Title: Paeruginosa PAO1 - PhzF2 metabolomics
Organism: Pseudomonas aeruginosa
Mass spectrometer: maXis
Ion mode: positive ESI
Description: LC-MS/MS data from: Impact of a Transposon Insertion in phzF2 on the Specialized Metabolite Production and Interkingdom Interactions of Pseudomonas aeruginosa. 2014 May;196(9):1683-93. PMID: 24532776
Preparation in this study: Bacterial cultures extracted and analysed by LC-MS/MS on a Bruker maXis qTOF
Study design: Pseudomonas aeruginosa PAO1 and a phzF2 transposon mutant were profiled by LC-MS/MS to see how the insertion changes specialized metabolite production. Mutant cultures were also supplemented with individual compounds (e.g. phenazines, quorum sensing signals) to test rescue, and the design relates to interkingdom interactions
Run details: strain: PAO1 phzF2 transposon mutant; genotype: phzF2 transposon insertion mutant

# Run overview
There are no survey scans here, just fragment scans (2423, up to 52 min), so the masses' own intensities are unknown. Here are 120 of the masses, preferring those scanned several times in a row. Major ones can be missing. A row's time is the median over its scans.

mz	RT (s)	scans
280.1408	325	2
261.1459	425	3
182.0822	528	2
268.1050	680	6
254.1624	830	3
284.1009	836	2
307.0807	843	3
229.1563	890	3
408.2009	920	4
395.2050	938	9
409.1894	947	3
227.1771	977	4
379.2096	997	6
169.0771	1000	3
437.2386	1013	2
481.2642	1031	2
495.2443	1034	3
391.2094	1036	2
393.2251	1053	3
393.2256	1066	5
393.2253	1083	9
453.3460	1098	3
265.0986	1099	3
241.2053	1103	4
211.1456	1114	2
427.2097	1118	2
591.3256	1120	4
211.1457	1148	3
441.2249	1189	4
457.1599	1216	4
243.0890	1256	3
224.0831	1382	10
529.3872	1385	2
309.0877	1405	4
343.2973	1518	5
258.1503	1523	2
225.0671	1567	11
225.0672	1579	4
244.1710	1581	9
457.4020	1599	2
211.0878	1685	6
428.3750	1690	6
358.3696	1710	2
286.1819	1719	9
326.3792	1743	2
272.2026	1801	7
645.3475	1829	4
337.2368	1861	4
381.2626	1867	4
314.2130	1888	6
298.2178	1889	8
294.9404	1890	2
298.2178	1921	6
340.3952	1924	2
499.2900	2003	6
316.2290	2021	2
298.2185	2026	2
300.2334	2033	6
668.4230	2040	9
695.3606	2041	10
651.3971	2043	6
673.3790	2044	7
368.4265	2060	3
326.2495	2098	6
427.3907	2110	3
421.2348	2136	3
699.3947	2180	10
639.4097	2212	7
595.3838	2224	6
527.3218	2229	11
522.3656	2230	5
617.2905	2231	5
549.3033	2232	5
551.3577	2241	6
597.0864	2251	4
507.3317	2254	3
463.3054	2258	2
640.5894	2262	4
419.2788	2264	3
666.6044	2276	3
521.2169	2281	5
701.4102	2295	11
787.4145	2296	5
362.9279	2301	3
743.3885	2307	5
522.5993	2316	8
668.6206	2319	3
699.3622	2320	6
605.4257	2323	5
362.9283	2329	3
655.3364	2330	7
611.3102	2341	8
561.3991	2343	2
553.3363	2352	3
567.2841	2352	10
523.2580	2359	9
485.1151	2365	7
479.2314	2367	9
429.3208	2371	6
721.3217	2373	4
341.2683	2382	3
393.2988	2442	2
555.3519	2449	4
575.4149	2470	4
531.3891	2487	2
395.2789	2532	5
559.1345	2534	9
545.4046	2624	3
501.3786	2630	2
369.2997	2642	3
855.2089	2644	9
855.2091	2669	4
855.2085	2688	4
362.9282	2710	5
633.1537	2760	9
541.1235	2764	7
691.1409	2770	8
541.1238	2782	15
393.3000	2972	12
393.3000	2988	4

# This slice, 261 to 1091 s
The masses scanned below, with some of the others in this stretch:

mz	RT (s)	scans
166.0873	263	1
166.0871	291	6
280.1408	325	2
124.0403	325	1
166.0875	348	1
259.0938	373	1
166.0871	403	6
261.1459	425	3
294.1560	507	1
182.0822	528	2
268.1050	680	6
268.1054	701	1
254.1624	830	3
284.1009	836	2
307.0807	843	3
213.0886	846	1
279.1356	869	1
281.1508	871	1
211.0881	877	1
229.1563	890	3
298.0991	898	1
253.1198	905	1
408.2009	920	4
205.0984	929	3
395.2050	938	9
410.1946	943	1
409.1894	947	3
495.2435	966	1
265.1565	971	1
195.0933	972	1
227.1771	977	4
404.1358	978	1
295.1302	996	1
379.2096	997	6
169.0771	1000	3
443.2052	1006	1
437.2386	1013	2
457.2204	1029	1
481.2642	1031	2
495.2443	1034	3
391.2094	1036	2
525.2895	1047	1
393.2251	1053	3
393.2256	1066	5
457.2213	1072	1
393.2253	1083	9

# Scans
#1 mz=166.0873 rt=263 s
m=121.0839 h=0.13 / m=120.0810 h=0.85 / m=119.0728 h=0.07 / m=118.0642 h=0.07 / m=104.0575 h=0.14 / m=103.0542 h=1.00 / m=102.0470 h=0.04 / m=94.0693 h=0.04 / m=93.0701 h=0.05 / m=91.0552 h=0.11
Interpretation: [M+H]+ of C9H11NO2, probably Phenylalanine, NC(Cc1ccccc1)C(=O)O. Class: Carboxylic acids and derivatives. This scan alone may not settle the call.
Chance of each structure for C9H11NO2 [M+H]+:
  Phenylalanine, NC(Cc1ccccc1)C(=O)O 0.89
  other 0.11

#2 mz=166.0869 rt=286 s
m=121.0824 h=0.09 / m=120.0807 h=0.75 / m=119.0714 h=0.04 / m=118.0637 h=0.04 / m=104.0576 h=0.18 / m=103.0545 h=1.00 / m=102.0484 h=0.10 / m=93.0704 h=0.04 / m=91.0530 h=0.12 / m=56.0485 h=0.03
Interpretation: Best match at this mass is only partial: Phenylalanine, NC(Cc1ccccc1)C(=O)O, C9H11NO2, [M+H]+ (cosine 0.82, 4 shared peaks). Formula candidates: C9H12NO2+, score 0.76. Top candidate: [M+H]+ of C9H11NO2. Losses from the precursor: CH2O2 to 120.0807, C2H5NO2 to 91.0530.

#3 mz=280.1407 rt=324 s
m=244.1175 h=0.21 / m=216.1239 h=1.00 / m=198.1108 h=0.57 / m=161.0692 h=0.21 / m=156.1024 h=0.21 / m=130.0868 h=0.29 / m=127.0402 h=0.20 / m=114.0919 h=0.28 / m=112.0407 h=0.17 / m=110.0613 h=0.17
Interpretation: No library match. No formula scored well. Losses from the precursor: 2 H2O to 244.1175, CH2O2 + H2O to 216.1239.

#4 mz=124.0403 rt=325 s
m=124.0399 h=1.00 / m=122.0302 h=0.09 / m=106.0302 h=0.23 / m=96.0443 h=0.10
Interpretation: Ion C6H6NO2+, likely [M+H]+ of C6H5NO2; structure open.

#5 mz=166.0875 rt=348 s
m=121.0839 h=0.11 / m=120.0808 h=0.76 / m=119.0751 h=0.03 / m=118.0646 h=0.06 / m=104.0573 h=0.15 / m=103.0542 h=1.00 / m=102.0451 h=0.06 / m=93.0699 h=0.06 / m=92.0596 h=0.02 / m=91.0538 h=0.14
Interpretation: [M+H]+ of C9H11NO2; best candidate, uncertain: Phenylalanine, NC(Cc1ccccc1)C(=O)O.
Chance of each structure for C9H11NO2 [M+H]+:
  Phenylalanine, NC(Cc1ccccc1)C(=O)O 0.51
  other 0.49

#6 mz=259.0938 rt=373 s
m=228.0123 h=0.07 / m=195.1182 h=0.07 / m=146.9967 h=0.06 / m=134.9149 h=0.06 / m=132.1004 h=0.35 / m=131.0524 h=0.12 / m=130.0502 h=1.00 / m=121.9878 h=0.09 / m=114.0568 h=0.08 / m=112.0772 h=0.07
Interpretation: The ion at 130.0502 would be the monomer if this is a proton-bound dimer. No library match. No formula scored well. Losses from the precursor: C5H7NO3 to 130.0502.

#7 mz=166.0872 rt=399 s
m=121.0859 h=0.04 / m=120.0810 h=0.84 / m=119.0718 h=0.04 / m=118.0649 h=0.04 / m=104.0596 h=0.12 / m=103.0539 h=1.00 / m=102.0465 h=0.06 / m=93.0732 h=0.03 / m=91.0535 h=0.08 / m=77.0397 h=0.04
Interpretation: [M+H]+ of C9H11NO2, probably Phenylalanine, NC(Cc1ccccc1)C(=O)O. Class: Carboxylic acids and derivatives. This scan alone may not settle the call.
Chance of each structure for C9H11NO2 [M+H]+:
  Phenylalanine, NC(Cc1ccccc1)C(=O)O 0.89
  other 0.11

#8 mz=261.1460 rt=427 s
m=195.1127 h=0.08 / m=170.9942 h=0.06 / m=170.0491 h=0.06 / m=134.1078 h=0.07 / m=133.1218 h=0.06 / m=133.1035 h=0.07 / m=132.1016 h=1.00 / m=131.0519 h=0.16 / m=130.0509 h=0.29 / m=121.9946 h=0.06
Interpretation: Ion C11H21N2O5+, likely [M+H]+ of C11H20N2O5; structure open. Class: Carboxylic acids and derivatives.
Chance of each structure for C11H20N2O5 [M+H]+:
  gamma-Glutamylleucine, CC(C)CC(NC(=O)CCC(N)C(=O)O)C(=O)O 0.13
  2-[[(4S)-4-amino-4-carboxybutanoyl]amino]hexanoic acid, CCCCC(NC(=O)CCC(N)C(=O)O)C(=O)O 0.12
  gamma-Glu-Ile, CCC(C)C(NC(=O)CCC(N)C(=O)O)C(=O)O 0.07
  other 0.68

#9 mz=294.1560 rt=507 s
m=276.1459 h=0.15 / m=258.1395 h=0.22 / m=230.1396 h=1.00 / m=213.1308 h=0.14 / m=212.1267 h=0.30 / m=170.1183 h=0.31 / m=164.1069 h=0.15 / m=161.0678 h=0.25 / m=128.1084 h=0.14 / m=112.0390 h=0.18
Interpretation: Ion C12H24NO7+, likely [M+H]+ of C12H23NO7; structure open.

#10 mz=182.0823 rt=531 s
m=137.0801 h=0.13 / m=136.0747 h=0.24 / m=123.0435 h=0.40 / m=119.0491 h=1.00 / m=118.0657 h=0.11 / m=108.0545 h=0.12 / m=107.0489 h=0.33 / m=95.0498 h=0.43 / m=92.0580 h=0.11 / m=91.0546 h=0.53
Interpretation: [M+H]+ of C9H11NO3; best candidate, uncertain: Tyrosine, NC(Cc1ccc(O)cc1)C(=O)O. Class: Carboxylic acids and derivatives.
Chance of each structure for C9H11NO3 [M+H]+:
  Tyrosine, NC(Cc1ccc(O)cc1)C(=O)O 0.59
  other 0.41

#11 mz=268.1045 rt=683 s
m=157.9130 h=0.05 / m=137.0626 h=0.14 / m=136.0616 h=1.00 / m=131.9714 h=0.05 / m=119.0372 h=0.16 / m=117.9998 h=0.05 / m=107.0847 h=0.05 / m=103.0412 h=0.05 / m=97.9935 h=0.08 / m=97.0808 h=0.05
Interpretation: [M+H]+ of C10H13N5O4; best candidate, uncertain: Adenosine, Nc1ncnc2c1ncn2C1OC(CO)C(O)C1O. This scan alone may not settle the call.
Chance of each structure for C10H13N5O4 [M+H]+:
  Adenosine, Nc1ncnc2c1ncn2C1OC(CO)C(O)C1O 0.52
  Nc1ncnc2c1ncn2C(CO)OC(C=O)CO 0.07
  other 0.41

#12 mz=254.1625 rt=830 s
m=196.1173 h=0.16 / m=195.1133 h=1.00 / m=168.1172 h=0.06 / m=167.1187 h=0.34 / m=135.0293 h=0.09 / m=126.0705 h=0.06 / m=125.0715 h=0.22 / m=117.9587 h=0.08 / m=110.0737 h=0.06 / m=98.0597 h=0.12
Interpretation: Ion formula probably C10H24NO6+. This spectrum alone may not be enough to confirm it. Some main peaks are unassigned, so the spectrum may be mixed.

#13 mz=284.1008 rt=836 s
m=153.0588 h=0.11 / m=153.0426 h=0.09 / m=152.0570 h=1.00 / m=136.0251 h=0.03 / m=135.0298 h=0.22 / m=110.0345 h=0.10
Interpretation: Ion C10H14N5O5+, likely [M+H]+ of C10H13N5O5; structure open. Class: Purine nucleosides.
Chance of each structure for C10H13N5O5 [M+H]+:
  Guanosine, Nc1nc2c(ncn2C2OC(CO)C(O)C2O)c(=O)[nH]1 0.21
  other 0.79

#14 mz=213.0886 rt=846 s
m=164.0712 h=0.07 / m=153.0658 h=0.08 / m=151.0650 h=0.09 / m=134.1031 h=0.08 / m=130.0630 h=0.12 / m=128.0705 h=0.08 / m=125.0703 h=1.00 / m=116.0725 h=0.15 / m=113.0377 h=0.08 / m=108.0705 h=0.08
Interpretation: Ion formula probably C9H13N2O4+.

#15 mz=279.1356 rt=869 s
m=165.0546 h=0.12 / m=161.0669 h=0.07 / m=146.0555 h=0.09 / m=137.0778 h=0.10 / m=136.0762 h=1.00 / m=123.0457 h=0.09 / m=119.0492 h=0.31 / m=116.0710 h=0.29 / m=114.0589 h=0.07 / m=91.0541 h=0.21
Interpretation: Ion C14H19N2O4+, likely [M+H]+ of C14H18N2O4; structure open. Class: Carboxylic acids and derivatives.

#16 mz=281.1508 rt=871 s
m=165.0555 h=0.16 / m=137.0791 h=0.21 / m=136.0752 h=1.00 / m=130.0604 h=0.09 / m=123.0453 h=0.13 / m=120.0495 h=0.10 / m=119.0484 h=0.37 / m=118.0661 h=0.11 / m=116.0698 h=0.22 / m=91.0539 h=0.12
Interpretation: Ion C14H21N2O4+, likely [M+H]+ of C14H20N2O4; structure open. Class: Carboxylic acids and derivatives.

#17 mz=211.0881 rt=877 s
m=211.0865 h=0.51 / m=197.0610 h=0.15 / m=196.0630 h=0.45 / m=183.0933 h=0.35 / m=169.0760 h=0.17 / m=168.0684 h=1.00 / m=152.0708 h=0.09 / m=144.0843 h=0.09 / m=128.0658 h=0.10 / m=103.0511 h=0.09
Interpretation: Ion formula probably C13H11N2O+. This scan alone may not settle the call.
Chance of each structure for C13H10N2O [M+H]+:
  Pyocyanin, C[n+]1c2ccccc2nc2c([O-])cccc21 0.21
  other 0.79

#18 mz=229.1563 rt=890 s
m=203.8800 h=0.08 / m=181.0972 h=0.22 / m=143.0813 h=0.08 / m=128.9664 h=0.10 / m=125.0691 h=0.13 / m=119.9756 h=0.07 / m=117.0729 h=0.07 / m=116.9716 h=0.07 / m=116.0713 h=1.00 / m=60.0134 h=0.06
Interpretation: Ion formula probably C11H21N2O3+.

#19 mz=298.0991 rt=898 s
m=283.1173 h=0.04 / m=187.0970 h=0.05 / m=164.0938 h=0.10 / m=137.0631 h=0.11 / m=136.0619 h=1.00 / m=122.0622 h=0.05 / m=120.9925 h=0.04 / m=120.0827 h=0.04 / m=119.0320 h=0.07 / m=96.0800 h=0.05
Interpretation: [M+H]+ of C11H15N5O3S; probably 5'-methylthioadenosine, CSCC1OC(n2cnc3c(N)ncnc32)C(O)C1O or a near isomer.
Chance of each structure for C11H15N5O3S [M+H]+:
  5'-methylthioadenosine, CSCC1OC(n2cnc3c(N)ncnc32)C(O)C1O 0.48
  CC1(n2cnc3c(N)ncnc32)OC(CO)C(O)C1S 0.04
  other 0.48

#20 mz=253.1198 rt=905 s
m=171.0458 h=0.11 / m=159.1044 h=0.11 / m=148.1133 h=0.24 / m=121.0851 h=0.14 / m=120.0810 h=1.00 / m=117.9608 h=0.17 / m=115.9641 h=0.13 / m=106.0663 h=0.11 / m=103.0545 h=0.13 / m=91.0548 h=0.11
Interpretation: Ion C12H17N2O4+, likely [M+H]+ of C12H16N2O4; structure open. Class: Carboxylic acids and derivatives.

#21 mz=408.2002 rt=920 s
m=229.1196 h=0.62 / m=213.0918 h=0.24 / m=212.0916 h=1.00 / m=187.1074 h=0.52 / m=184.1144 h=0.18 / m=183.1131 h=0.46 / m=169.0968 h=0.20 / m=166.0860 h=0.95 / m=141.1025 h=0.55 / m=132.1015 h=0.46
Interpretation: Ion C16H30N3O9+, likely [M+H]+ of C16H29N3O9; structure open.
Chance of each structure for C16H29N3O9 [M+H]+:
  CC(C)CC(NC(=O)C(N)CC(=O)NC1OC(CO)C(O)C(O)C1O)C(=O)O (in silico) 0.07
  CC(C)CC(NC(=O)C(CC(N)=O)NCC(=O)C(O)C(O)C(O)CO)C(=O)O (in silico) 0.03
  other 0.90

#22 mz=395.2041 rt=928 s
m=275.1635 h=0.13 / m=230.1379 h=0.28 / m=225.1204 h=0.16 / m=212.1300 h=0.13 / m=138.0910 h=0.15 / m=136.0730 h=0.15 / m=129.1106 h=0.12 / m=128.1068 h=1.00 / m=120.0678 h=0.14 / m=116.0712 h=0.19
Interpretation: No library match. No formula scored well.

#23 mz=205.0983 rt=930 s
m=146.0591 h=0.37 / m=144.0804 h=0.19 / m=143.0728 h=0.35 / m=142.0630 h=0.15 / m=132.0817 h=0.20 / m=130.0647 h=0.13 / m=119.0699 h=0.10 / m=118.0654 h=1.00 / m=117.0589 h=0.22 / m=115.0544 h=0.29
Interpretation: Ion C11H13N2O2+, likely [M+H]+ of C11H12N2O2; structure open. This scan alone may not settle the call.

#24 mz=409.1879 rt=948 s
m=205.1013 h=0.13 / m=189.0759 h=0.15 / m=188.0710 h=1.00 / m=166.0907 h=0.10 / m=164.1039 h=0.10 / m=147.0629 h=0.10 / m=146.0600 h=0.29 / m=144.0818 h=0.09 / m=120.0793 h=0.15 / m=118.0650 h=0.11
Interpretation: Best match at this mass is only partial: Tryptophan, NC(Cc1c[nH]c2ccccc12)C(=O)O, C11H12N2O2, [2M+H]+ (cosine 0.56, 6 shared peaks). No formula scored well.

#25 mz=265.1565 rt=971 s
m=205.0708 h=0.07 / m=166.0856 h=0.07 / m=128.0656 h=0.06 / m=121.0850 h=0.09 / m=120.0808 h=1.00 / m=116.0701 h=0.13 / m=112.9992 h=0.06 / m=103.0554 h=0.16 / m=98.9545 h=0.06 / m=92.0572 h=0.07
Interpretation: Ion C14H21N2O3+, likely [M+H]+ of C14H20N2O3; structure open. Class: Carboxylic acids and derivatives.

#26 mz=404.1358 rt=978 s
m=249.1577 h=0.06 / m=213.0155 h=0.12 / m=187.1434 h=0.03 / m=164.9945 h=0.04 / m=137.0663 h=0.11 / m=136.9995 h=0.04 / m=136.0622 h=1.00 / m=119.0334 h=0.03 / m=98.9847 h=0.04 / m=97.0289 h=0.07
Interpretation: [M+H]+ of C14H22N5O7P; a weak lead is B-Factor, CCCCOP(=O)(O)OC1C(CO)OC(n2cnc3c(N)ncnc32)C1O or something close to it. Class: Purine nucleotides.
Chance of each structure for C14H22N5O7P [M+H]+:
  B-Factor, CCCCOP(=O)(O)OC1C(CO)OC(n2cnc3c(N)ncnc32)C1O 0.25
  other 0.75

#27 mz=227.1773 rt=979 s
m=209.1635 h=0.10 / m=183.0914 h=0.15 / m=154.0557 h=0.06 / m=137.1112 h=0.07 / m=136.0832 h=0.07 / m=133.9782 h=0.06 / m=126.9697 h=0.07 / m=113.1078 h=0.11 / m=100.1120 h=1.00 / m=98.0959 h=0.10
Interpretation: Ion formula probably C12H23N2O2+.

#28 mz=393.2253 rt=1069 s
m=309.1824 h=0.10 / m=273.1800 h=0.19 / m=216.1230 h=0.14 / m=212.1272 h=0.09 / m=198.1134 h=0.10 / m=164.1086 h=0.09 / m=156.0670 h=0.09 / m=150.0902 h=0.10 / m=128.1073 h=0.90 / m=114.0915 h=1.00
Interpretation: Ion formula probably C17H33N2O8+. Class: Carboxylic acids and derivatives.

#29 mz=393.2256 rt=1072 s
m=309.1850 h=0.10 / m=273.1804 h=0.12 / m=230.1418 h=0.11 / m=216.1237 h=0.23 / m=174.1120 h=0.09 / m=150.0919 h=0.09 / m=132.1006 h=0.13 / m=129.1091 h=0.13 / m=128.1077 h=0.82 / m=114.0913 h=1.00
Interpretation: Ion formula probably C17H33N2O8+. Class: Carboxylic acids and derivatives.

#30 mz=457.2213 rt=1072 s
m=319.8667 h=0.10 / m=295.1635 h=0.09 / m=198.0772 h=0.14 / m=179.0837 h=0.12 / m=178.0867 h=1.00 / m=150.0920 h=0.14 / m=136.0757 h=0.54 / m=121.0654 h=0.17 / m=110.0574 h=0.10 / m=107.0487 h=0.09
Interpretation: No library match. No formula scored well.

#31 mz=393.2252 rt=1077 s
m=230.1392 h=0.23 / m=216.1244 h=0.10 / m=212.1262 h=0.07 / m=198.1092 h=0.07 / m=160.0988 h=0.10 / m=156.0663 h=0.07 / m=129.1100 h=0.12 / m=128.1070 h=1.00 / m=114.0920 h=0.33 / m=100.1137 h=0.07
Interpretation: Ion formula probably C17H33N2O8+. Class: Carboxylic acids and derivatives.

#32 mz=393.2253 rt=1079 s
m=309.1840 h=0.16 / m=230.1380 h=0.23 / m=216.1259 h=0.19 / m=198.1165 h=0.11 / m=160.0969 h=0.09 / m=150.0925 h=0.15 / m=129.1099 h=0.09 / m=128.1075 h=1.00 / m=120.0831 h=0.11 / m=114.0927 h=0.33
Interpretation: Ion formula probably C17H33N2O8+.

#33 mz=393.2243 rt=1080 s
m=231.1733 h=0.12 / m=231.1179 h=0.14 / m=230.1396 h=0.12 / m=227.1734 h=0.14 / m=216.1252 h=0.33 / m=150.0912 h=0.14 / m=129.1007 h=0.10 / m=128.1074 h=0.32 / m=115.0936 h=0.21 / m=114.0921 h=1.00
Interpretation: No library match. No formula scored well.

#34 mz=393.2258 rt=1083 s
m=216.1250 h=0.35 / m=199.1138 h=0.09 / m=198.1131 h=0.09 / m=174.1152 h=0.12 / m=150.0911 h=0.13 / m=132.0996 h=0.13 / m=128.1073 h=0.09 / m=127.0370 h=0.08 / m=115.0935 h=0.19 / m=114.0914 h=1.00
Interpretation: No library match. Formula candidates: C17H33N2O8+, score 0.16.

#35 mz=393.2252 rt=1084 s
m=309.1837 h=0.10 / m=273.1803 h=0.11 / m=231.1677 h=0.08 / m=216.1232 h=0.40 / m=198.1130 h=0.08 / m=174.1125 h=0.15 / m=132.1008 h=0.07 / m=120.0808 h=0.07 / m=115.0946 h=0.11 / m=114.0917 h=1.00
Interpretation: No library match. Formula candidates: C17H33N2O8+, score 0.23.

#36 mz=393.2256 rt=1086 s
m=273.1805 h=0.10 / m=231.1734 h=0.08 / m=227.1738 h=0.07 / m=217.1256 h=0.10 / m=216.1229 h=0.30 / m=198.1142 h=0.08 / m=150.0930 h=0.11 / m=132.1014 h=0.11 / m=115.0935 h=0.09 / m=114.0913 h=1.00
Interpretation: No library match. Formula candidates: C17H33N2O8+, score 0.15.

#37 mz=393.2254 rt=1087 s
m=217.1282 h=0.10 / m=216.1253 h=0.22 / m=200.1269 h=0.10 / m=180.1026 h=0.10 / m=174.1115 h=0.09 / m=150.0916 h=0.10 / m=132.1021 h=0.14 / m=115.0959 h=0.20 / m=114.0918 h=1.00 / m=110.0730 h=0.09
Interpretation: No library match. No formula scored well.

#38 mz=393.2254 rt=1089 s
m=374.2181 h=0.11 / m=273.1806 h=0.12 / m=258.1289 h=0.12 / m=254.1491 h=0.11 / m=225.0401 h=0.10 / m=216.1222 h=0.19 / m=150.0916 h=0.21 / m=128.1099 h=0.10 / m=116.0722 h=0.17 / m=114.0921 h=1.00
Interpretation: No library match. No formula scored well.

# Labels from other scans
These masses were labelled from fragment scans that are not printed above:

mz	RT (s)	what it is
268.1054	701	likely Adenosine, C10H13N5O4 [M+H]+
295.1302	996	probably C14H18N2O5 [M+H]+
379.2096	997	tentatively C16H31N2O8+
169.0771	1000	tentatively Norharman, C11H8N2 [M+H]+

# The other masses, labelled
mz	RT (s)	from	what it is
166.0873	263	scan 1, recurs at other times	likely Phenylalanine, C9H11NO2 [M+H]+ (perhaps background, or a peak's tail)
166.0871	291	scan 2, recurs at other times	unknown (perhaps background, or a peak's tail)
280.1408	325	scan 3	unknown
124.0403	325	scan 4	probably C6H5NO2 [M+H]+
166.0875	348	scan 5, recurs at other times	tentatively Phenylalanine, C9H11NO2 [M+H]+ (perhaps background, or a peak's tail)
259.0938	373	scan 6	unknown
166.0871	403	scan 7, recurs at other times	likely Phenylalanine, C9H11NO2 [M+H]+ (perhaps background, or a peak's tail)
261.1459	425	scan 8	probably C11H20N2O5 [M+H]+
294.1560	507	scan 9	probably C12H23NO7 [M+H]+
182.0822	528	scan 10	tentatively Tyrosine, C9H11NO3 [M+H]+
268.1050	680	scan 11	tentatively Adenosine, C10H13N5O4 [M+H]+
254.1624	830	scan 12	tentatively C10H24NO6+ (the spectrum may be mixed)
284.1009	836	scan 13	probably C10H13N5O5 [M+H]+
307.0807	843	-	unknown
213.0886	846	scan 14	tentatively C9H13N2O4+
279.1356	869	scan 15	probably C14H18N2O4 [M+H]+
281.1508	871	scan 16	probably C14H20N2O4 [M+H]+
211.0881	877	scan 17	tentatively C13H11N2O+
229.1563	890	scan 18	tentatively C11H21N2O3+
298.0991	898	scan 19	likely 5'-methylthioadenosine or an isomer, C11H15N5O3S [M+H]+
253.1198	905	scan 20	probably C12H16N2O4 [M+H]+
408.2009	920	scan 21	probably C16H29N3O9 [M+H]+
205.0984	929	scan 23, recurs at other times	probably C11H12N2O2 [M+H]+ (perhaps background, or a peak's tail)
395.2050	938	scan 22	unknown
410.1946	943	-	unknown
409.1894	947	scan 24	unknown
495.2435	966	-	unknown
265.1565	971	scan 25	probably C14H20N2O3 [M+H]+
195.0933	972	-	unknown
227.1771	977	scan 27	tentatively C12H23N2O2+
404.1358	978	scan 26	tentatively B-Factor or an isomer, C14H22N5O7P [M+H]+
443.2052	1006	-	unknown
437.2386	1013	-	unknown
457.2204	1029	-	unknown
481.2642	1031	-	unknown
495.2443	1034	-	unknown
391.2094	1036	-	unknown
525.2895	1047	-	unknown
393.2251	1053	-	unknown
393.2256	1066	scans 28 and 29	tentatively C17H33N2O8+
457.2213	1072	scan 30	unknown
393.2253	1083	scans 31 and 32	tentatively C17H33N2O8+